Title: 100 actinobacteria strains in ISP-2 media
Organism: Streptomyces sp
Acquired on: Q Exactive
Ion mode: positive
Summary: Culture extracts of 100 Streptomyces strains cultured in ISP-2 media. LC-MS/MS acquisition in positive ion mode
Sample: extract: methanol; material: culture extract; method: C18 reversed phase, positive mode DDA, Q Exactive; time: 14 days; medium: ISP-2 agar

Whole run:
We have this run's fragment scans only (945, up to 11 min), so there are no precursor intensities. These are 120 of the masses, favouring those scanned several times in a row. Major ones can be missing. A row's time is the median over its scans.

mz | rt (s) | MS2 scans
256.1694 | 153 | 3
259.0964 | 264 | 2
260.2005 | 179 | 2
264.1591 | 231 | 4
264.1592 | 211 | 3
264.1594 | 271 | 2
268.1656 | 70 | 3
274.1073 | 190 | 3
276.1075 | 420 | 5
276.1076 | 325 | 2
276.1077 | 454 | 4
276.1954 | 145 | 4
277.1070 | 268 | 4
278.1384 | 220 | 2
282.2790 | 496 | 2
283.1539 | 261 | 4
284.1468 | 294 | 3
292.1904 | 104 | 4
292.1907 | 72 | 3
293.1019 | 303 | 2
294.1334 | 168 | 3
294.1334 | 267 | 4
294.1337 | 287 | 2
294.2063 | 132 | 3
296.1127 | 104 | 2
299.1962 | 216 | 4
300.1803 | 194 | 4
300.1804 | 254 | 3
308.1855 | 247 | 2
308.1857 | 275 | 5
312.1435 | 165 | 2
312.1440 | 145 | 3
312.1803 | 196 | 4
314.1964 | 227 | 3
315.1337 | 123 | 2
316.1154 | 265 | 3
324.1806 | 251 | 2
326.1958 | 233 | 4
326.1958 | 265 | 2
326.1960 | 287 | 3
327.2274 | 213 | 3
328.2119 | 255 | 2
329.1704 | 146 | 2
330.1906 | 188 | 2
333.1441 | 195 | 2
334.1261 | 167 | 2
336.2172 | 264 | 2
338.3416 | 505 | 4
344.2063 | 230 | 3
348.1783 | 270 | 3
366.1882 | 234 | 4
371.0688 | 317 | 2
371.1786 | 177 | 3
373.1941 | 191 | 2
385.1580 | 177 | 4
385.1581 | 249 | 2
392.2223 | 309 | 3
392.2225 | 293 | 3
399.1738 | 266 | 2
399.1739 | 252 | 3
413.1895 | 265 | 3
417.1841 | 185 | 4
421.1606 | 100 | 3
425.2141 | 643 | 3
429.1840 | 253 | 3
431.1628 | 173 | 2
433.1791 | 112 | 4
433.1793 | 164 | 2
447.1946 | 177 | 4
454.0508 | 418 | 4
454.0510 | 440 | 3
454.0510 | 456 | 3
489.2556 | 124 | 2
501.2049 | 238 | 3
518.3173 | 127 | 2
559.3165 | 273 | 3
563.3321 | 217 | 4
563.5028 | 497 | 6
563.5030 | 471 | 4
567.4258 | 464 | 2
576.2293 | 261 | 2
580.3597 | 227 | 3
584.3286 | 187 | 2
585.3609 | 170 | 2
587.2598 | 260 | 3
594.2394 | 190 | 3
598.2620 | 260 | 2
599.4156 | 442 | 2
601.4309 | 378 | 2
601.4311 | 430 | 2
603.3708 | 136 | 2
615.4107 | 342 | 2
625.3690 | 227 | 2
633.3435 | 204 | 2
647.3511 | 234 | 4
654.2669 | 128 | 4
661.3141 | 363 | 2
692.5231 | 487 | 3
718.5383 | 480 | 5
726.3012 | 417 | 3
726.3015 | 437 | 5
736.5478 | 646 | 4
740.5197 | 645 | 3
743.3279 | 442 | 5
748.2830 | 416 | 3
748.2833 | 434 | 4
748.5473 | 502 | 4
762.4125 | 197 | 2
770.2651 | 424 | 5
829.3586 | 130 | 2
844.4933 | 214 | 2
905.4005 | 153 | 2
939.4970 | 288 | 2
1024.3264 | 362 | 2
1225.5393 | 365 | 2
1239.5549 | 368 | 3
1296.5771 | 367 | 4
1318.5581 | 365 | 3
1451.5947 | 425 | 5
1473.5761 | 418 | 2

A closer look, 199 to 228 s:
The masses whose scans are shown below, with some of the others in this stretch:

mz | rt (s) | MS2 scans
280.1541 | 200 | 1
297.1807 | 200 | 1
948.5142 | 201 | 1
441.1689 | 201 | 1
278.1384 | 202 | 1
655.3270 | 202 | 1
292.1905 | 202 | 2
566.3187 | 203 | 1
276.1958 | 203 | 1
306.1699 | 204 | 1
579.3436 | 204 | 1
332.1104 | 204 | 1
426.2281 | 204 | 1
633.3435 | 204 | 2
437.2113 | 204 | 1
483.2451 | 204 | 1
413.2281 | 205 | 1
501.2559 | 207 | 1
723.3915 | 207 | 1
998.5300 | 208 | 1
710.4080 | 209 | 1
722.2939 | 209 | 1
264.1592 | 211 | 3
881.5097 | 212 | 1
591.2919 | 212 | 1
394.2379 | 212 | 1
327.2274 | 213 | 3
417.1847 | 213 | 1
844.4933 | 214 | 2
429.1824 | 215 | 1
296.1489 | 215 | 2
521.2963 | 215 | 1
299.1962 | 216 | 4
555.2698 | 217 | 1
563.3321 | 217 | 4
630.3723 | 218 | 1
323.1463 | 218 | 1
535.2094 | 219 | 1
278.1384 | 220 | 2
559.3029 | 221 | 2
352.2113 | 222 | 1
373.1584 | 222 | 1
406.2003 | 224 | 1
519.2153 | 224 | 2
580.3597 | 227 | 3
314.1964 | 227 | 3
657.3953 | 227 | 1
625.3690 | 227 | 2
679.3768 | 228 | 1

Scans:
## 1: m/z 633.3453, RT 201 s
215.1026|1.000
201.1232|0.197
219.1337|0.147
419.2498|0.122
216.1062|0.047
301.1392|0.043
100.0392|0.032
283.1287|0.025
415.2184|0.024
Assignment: Likely formula C27H48N6O11 ([M+H]+, ion C27H49N6O11+). (p = 0.97).
Candidates for C27H48N6O11 [M+H]+, with the chance of each:
  O=C(O)CCC(=O)NCCCCCN(O)C(=O)CCC(=O)NCCCCCN(O)C(=O)CCC(=O)NCCCCC[N+](=O)[O-] (in silico): 0.14
  CC(=O)N(O)CCCNC(=O)CCC(=O)N(O)CCCCCNC(=O)CCC(=O)N(O)CCCCCNC(=O)CCC(=O)O (in silico): 0.03
  something else: 0.83
Fragment ions:
  419.2498: C18H35N4O7+
  219.1337: C9H19N2O4+
  215.1026: C9H15N2O4+
  201.1232: C9H17N2O3+

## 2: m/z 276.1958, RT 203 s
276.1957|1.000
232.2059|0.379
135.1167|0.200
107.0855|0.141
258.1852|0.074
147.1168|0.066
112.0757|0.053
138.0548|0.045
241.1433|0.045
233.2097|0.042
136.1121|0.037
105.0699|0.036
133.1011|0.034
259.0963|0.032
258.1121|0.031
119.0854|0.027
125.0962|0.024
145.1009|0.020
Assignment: Composition C17H26NO2+; not identified further. (p = 0.99).
Fragment ions:
  276.1957: precursor
  258.1852: C17H24NO+
  232.2059: C16H26N+
  147.1168: C11H15+
  145.1009: C11H13+
  138.0548: C7H8NO2+
  136.1121: C9H14N+
  135.1167: C10H15+
  133.1011: C10H13+
  125.0962: C8H13O+
  119.0854: C9H11+
  112.0757: C6H10NO+
  107.0855: C8H11+
  105.0699: C8H9+

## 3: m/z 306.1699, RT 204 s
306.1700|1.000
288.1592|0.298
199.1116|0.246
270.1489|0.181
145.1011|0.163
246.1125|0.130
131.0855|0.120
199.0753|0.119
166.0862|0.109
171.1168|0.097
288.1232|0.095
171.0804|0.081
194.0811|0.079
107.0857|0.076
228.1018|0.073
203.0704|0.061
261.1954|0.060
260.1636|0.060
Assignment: [M+H]+ of C17H23NO4; best candidate, uncertain: Iqalisetin A, CC1NC(=O)C(=C(O)C2C(C)C=CC3CC(O)CCC32)C1=O. (p = 0.54).
Candidates for C17H23NO4 [M+H]+, with the chance of each:
  Iqalisetin A, CC1NC(=O)C(=C(O)C2C(C)C=CC3CC(O)CCC32)C1=O: 0.54
  CC1=CC2CC3(O)C(=CC(=O)N3CC(=O)O)C(C)(C)C2CC1: 0.06
  something else: 0.40
Fragment ions:
  306.1700: precursor
  288.1592: C17H22NO3+
  270.1489: C17H20NO2+
  260.1636: C16H22NO2+
  246.1125: C14H16NO3+
  228.1018: C14H14NO2+
  203.0704: C12H11O3+
  199.1116: C14H15O+
  194.0811: C10H12NO3+
  171.1168: C13H15+
  171.0804: C12H11O+
  166.0862: C9H12NO2+
  145.1011: C11H13+
  131.0855: C10H11+
  107.0857: C8H11+

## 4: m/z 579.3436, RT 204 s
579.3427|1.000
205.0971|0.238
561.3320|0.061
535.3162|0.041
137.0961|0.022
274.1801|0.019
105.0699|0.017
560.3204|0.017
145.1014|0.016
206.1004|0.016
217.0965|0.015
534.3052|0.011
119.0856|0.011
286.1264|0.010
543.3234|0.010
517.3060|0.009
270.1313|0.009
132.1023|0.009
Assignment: Precursor loses H2O to 561.3320. By mass alone: 145.1014 C11H13+, 105.0699 C8H9+.

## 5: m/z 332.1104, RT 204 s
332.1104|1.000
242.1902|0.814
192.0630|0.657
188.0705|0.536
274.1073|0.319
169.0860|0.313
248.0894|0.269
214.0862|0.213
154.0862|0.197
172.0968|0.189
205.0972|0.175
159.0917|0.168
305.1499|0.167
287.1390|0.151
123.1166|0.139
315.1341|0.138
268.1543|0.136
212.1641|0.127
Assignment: Likely formula C15H19NO6 ([M+Na]+, ion C15H19NNaO6+). Another ion of the same compound would help confirm this. (p = 0.89).
Fragment ions:
  332.1104: precursor
  274.1073: C15H16NO4+
  248.0894: C11H15NNaO4+
  214.0862: C13H12NO2+
  192.0630: C8H11NNaO3+
  188.0705: C11H10NO2+
  172.0968: C8H14NO3+
  169.0860: C9H13O3+
  154.0862: C8H12NO2+
  123.1166: C9H15+

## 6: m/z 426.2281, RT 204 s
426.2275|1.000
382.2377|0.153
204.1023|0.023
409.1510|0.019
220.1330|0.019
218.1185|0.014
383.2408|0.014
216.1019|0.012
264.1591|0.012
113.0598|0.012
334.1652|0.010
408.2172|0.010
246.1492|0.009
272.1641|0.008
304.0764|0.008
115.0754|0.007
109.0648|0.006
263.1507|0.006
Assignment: Tentative composition C25H32NO5+. (p = 0.78).
Fragment ions:
  426.2275: precursor
  408.2172: C25H30NO4+
  382.2377: C24H32NO3+
  334.1652: C18H24NO5+
  272.1641: C17H22NO2+
  264.1591: C15H22NO3+
  246.1492: C15H20NO2+
  220.1330: C13H18NO2+
  218.1185: C13H16NO2+
  216.1019: C13H14NO2+
  204.1023: C12H14NO2+
  115.0754: C6H11O2+
  113.0598: C6H9O2+

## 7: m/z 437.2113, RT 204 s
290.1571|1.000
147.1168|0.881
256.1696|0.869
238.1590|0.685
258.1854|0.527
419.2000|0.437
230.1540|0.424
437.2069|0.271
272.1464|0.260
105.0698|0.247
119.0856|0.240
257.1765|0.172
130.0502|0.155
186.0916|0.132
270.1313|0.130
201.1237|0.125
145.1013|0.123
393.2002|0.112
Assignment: Tentative formulas, best first: C22H33N2O5S+, score 0.44. Precursor loses H2O to 419.2000. By mass alone: 147.1168 C11H15+, 145.1013 C11H13+, 130.0502 C5H8NO3+, 119.0856 C9H11+, 105.0698 C8H9+.

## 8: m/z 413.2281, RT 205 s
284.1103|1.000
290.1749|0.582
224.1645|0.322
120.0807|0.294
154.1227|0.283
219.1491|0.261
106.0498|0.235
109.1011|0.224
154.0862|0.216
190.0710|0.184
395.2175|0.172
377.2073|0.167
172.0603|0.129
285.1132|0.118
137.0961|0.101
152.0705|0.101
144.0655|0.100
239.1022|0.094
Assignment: Precursor loses H2O to 395.2175, 2 H2O to 377.2073. By mass alone: 154.1227 C9H16NO+, 144.0655 C6H10NO3+, 120.0807 C8H10N+, 109.1011 C8H13+, 106.0498 C3H8NO3+. Possible markers: 120.0807 (phenylalanine immonium).

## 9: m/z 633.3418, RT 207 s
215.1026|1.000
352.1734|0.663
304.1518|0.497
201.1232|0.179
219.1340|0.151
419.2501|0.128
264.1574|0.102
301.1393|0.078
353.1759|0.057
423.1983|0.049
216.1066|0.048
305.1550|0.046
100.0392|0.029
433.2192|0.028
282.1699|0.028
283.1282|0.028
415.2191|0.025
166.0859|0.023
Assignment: Likely formula C27H48N6O11 ([M+H]+, ion C27H49N6O11+). This scan alone may not settle the call. (p = 0.81).
Candidates for C27H48N6O11 [M+H]+, with the chance of each:
  O=C(O)CCC(=O)NCCCCCN(O)C(=O)CCC(=O)NCCCCCN(O)C(=O)CCC(=O)NCCCCC[N+](=O)[O-] (in silico): 0.11
  something else: 0.89
Fragment ions:
  423.1983: C17H31N2O10+
  419.2501: C18H35N4O7+
  219.1340: C9H19N2O4+
  215.1026: C9H15N2O4+
  201.1232: C9H17N2O3+

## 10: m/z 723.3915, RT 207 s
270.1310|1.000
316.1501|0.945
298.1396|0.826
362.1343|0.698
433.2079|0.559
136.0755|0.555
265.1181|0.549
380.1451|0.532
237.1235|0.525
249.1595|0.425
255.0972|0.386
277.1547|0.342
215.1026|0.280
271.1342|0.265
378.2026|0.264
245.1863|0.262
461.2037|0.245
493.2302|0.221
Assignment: Tentative formulas, best first: C33H59N2O15+, score 0.08.

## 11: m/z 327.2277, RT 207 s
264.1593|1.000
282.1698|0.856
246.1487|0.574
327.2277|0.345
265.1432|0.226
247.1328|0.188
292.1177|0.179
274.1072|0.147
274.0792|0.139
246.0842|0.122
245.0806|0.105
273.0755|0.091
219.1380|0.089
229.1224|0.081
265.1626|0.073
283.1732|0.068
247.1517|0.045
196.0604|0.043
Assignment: Tentative composition C17H31N2O4+. (p = 0.58).
Fragment ions:
  327.2277: precursor
  282.1698: C15H24NO4+
  264.1593: C15H22NO3+
  246.1487: C15H20NO2+
  219.1380: C14H19O2+

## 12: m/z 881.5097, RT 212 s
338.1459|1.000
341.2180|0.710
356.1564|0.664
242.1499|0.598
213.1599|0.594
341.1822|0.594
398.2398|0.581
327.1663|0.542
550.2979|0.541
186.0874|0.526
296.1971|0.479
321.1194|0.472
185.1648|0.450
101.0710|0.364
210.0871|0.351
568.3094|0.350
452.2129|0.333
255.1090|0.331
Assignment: By mass alone: 101.0710 C4H9N2O+.

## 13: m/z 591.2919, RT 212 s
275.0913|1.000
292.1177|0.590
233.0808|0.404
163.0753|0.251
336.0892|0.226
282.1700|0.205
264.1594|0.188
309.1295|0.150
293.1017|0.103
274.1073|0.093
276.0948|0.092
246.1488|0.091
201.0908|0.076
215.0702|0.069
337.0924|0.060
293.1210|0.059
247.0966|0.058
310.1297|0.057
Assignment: Tentative formulas, best first: C30H43N2O10+, score 0.13.

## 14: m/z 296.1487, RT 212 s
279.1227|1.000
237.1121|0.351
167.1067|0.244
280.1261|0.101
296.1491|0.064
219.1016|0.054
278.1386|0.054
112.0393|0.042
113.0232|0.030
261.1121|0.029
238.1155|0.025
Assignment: Composition C15H22NO5+; not identified further. (p = 1.00).
Fragment ions:
  296.1491: precursor
  279.1227: C15H19O5+
  278.1386: C15H20NO4+
  237.1121: C13H17O4+
  219.1016: C13H15O3+
  167.1067: C10H15O2+
  112.0393: C5H6NO2+

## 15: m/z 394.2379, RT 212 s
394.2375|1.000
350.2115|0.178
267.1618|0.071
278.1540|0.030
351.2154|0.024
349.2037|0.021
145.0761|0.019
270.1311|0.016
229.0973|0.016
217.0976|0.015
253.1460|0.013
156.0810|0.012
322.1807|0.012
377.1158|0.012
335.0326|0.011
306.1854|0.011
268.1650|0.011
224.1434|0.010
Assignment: Tentative composition C25H32NO3+. (p = 0.82).
Fragment ions:
  394.2375: precursor
  350.2115: C23H28NO2+
  349.2037: C23H27NO2+•
  322.1807: C21H24NO2+
  306.1854: C21H24NO+
  278.1540: C19H20NO+
  267.1618: C18H21NO+•
  224.1434: C16H18N+
  156.0810: C11H10N+

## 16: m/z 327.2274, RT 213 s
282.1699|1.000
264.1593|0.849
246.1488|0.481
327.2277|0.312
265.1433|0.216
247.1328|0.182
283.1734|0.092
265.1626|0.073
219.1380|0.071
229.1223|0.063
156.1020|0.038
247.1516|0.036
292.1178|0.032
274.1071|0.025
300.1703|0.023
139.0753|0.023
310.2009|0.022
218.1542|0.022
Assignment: Tentative composition C17H31N2O4+. (p = 0.58).
Fragment ions:
  327.2277: precursor
  282.1699: C15H24NO4+
  264.1593: C15H22NO3+
  246.1488: C15H20NO2+
  219.1380: C14H19O2+

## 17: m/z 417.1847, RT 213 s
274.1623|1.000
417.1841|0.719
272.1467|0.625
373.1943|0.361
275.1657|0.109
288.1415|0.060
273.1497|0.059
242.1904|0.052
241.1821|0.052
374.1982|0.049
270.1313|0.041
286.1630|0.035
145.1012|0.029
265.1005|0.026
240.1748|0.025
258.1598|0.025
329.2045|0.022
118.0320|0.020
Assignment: Tentative formulas, best first: C22H29N2O4S+, score 0.54. Top candidate: [M+H]+ of C22H28N2O4S. Under C22H29N2O4S+: fragment formulas: 373.1943 C21H29N2O2S+, 288.1415 C17H22NOS+, 274.1623 C17H24NS+, 272.1467 C17H22NS+, 270.1313 C17H20NS+, 242.1904 C17H24N+. Precursor loses CO2 to 373.1943.

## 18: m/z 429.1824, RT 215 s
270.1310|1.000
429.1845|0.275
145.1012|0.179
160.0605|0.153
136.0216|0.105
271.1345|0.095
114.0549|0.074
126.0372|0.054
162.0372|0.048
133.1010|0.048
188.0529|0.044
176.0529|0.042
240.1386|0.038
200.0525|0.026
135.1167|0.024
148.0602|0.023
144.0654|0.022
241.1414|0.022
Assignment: By mass alone: 145.1012 C11H13+, 114.0549 C5H8NO2+.

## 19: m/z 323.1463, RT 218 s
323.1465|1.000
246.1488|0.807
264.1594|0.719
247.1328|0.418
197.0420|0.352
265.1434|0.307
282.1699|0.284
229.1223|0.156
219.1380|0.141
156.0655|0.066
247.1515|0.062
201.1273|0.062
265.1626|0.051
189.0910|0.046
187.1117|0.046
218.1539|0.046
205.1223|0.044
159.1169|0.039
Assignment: Likely formula C15H24O6 ([M+Na]+, ion C15H24NaO6+).

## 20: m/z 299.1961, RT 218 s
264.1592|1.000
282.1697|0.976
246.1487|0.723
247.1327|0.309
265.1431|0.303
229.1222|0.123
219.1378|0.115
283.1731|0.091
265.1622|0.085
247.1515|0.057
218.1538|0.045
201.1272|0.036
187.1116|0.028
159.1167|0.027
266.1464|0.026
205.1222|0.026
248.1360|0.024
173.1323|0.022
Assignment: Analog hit: Cycloheximide | CC1CC(C)C(=O)C(C(O)CC2CC(=O)NC(=O)C2)C1 | [M+H]+ | delta +17.0265 | +H3N. That gives C15H27N2O4+. Most simply ammonia added, most simply the ammonium adduct of the same compound, position undetermined. The scaffold is a hypothesis.
Fragment ions:
  282.1697: C15H24NO4+
  264.1592: C15H22NO3+
  246.1487: C15H20NO2+
  219.1378: C14H19O2+
  218.1538: C14H20NO+
  205.1222: C13H17O2+
  201.1272: C14H17O+
  187.1116: C13H15O+
  173.1323: C13H17+
  159.1167: C12H15+

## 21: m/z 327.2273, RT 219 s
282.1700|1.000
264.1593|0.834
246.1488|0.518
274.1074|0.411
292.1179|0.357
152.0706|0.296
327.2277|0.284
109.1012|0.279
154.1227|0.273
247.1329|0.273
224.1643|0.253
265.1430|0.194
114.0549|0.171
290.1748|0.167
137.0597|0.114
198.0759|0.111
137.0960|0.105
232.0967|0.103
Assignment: Tentative formulas, best first: C17H31N2O4+, score 0.16. Precursor loses C2H7N to 282.1700. By mass alone: 154.1227 C9H16NO+, 152.0706 C8H10NO2+, 114.0549 C5H8NO2+, 109.1012 C8H13+.

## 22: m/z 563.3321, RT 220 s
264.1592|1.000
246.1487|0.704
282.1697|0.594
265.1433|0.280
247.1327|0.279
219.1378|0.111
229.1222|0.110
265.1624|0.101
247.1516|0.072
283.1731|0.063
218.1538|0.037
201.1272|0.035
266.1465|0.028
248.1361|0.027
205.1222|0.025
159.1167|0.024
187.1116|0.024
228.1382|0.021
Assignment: Composition C30H47N2O8+; not identified further. (p = 0.91).
Fragment ions:
  282.1697: C15H24NO4+
  265.1433: C15H21O4+
  264.1592: C15H22NO3+
  247.1327: C15H19O3+
  246.1487: C15H20NO2+
  229.1222: C15H17O2+
  219.1378: C14H19O2+

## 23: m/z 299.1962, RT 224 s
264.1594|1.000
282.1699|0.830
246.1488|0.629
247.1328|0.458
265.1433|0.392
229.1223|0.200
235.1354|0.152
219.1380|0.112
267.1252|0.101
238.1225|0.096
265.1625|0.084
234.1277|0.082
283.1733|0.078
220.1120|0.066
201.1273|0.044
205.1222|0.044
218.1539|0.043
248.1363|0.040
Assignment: Likely formula C15H23NO4 ([M+NH4]+, ion C15H27N2O4+). (p = 0.98).
Candidates for C15H23NO4 [M+NH4]+, with the chance of each:
  Cycloheximide, CC1CC(C)C(=O)C(C(O)CC2CC(=O)NC(=O)C2)C1: 0.09
  CC1CC(C)C(=O)C(C(O)CC2CCC(=O)NC2=O)C1: 0.08
  something else: 0.83
Fragment ions:
  282.1699: C15H24NO4+
  264.1594: C15H22NO3+
  246.1488: C15H20NO2+
  219.1380: C14H19O2+
  218.1539: C14H20NO+
  205.1222: C13H17O2+
  201.1273: C14H17O+

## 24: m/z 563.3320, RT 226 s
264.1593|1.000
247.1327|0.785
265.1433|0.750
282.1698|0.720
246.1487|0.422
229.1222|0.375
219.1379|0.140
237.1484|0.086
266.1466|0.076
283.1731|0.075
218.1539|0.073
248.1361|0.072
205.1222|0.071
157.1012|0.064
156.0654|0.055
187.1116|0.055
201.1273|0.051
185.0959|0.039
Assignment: Comes out with scan 23, and the two masses fit one molecule, C15H23NO4, as [M+NH4]+ there and [2M+H]+ here. The ion is then C30H47N2O8+.
Fragment ions:
  282.1698: C15H24NO4+
  265.1433: C15H21O4+
  264.1593: C15H22NO3+
  247.1327: C15H19O3+
  246.1487: C15H20NO2+
  237.1484: C14H21O3+
  229.1222: C15H17O2+
  219.1379: C14H19O2+
  218.1539: C14H20NO+
  205.1222: C13H17O2+
  201.1273: C14H17O+
  187.1116: C13H15O+
  157.1012: C12H13+
  156.0654: C7H10NO3+

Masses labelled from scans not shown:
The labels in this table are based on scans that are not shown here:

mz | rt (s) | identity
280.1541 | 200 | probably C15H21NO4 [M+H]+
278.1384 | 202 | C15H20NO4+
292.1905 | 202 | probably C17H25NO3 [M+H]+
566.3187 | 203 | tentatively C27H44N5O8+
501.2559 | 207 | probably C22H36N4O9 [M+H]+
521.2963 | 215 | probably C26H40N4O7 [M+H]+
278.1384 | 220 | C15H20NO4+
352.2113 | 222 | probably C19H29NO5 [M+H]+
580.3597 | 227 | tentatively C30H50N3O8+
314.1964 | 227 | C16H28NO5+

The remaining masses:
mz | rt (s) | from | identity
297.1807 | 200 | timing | probably [M+NH4]+ of the molecule that gives 280.1541 (C15H21NO4)
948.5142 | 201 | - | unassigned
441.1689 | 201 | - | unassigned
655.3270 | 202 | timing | probably [M+Na]+ of the molecule that gives 633.3435 (C27H48N6O11)
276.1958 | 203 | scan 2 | C17H26NO2+
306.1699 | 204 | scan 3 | tentatively Iqalisetin A, C17H23NO4 [M+H]+
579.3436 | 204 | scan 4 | unassigned
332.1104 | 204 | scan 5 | probably C15H19NO6 [M+Na]+
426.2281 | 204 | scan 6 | tentatively C25H32NO5+
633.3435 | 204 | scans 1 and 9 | probably C27H48N6O11 [M+H]+
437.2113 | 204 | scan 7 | unassigned
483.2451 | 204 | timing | probably [M+H-H2O]+ of the molecule that gives 501.2559 (C22H36N4O9)
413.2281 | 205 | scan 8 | unassigned
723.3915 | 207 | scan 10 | unassigned
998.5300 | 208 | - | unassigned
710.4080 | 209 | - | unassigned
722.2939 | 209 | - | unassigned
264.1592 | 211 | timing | probably [M+H-H2O]+ of the molecule that gives 299.1962 (C15H23NO4)
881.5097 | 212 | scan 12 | unassigned
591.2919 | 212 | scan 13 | unassigned
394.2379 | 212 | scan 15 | tentatively C25H32NO3+
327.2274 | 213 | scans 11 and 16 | tentatively C17H31N2O4+
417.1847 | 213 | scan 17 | unassigned
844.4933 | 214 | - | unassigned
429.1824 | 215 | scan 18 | unassigned
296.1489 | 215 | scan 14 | C15H22NO5+
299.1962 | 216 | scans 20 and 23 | probably C15H23NO4 [M+NH4]+
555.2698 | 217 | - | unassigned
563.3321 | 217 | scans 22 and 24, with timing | probably [2M+H]+ of the molecule that gives 299.1962 (C15H23NO4)
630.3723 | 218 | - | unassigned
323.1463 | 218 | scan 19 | probably C15H24O6 [M+Na]+
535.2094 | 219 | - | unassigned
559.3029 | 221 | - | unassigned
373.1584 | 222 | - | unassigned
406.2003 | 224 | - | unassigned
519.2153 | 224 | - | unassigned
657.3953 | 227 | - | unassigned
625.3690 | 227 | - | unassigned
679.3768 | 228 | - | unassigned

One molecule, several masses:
- At 200 s, 2 masses probably come from one molecule, C15H21NO4: 280.1541 [M+H]+ and 297.1807 [M+NH4]+.
- At 204 s, 2 masses probably come from one molecule, C27H48N6O11: 633.3435 [M+H]+ and 655.3270 [M+Na]+.
- At 207 s, 2 masses probably come from one molecule, C22H36N4O9: 501.2559 [M+H]+ and 483.2451 [M+H-H2O]+.
- At 216 s, 3 masses probably come from one molecule, C15H23NO4: 299.1962 [M+NH4]+, 264.1592 [M+H-H2O]+ and 563.3321 [2M+H]+.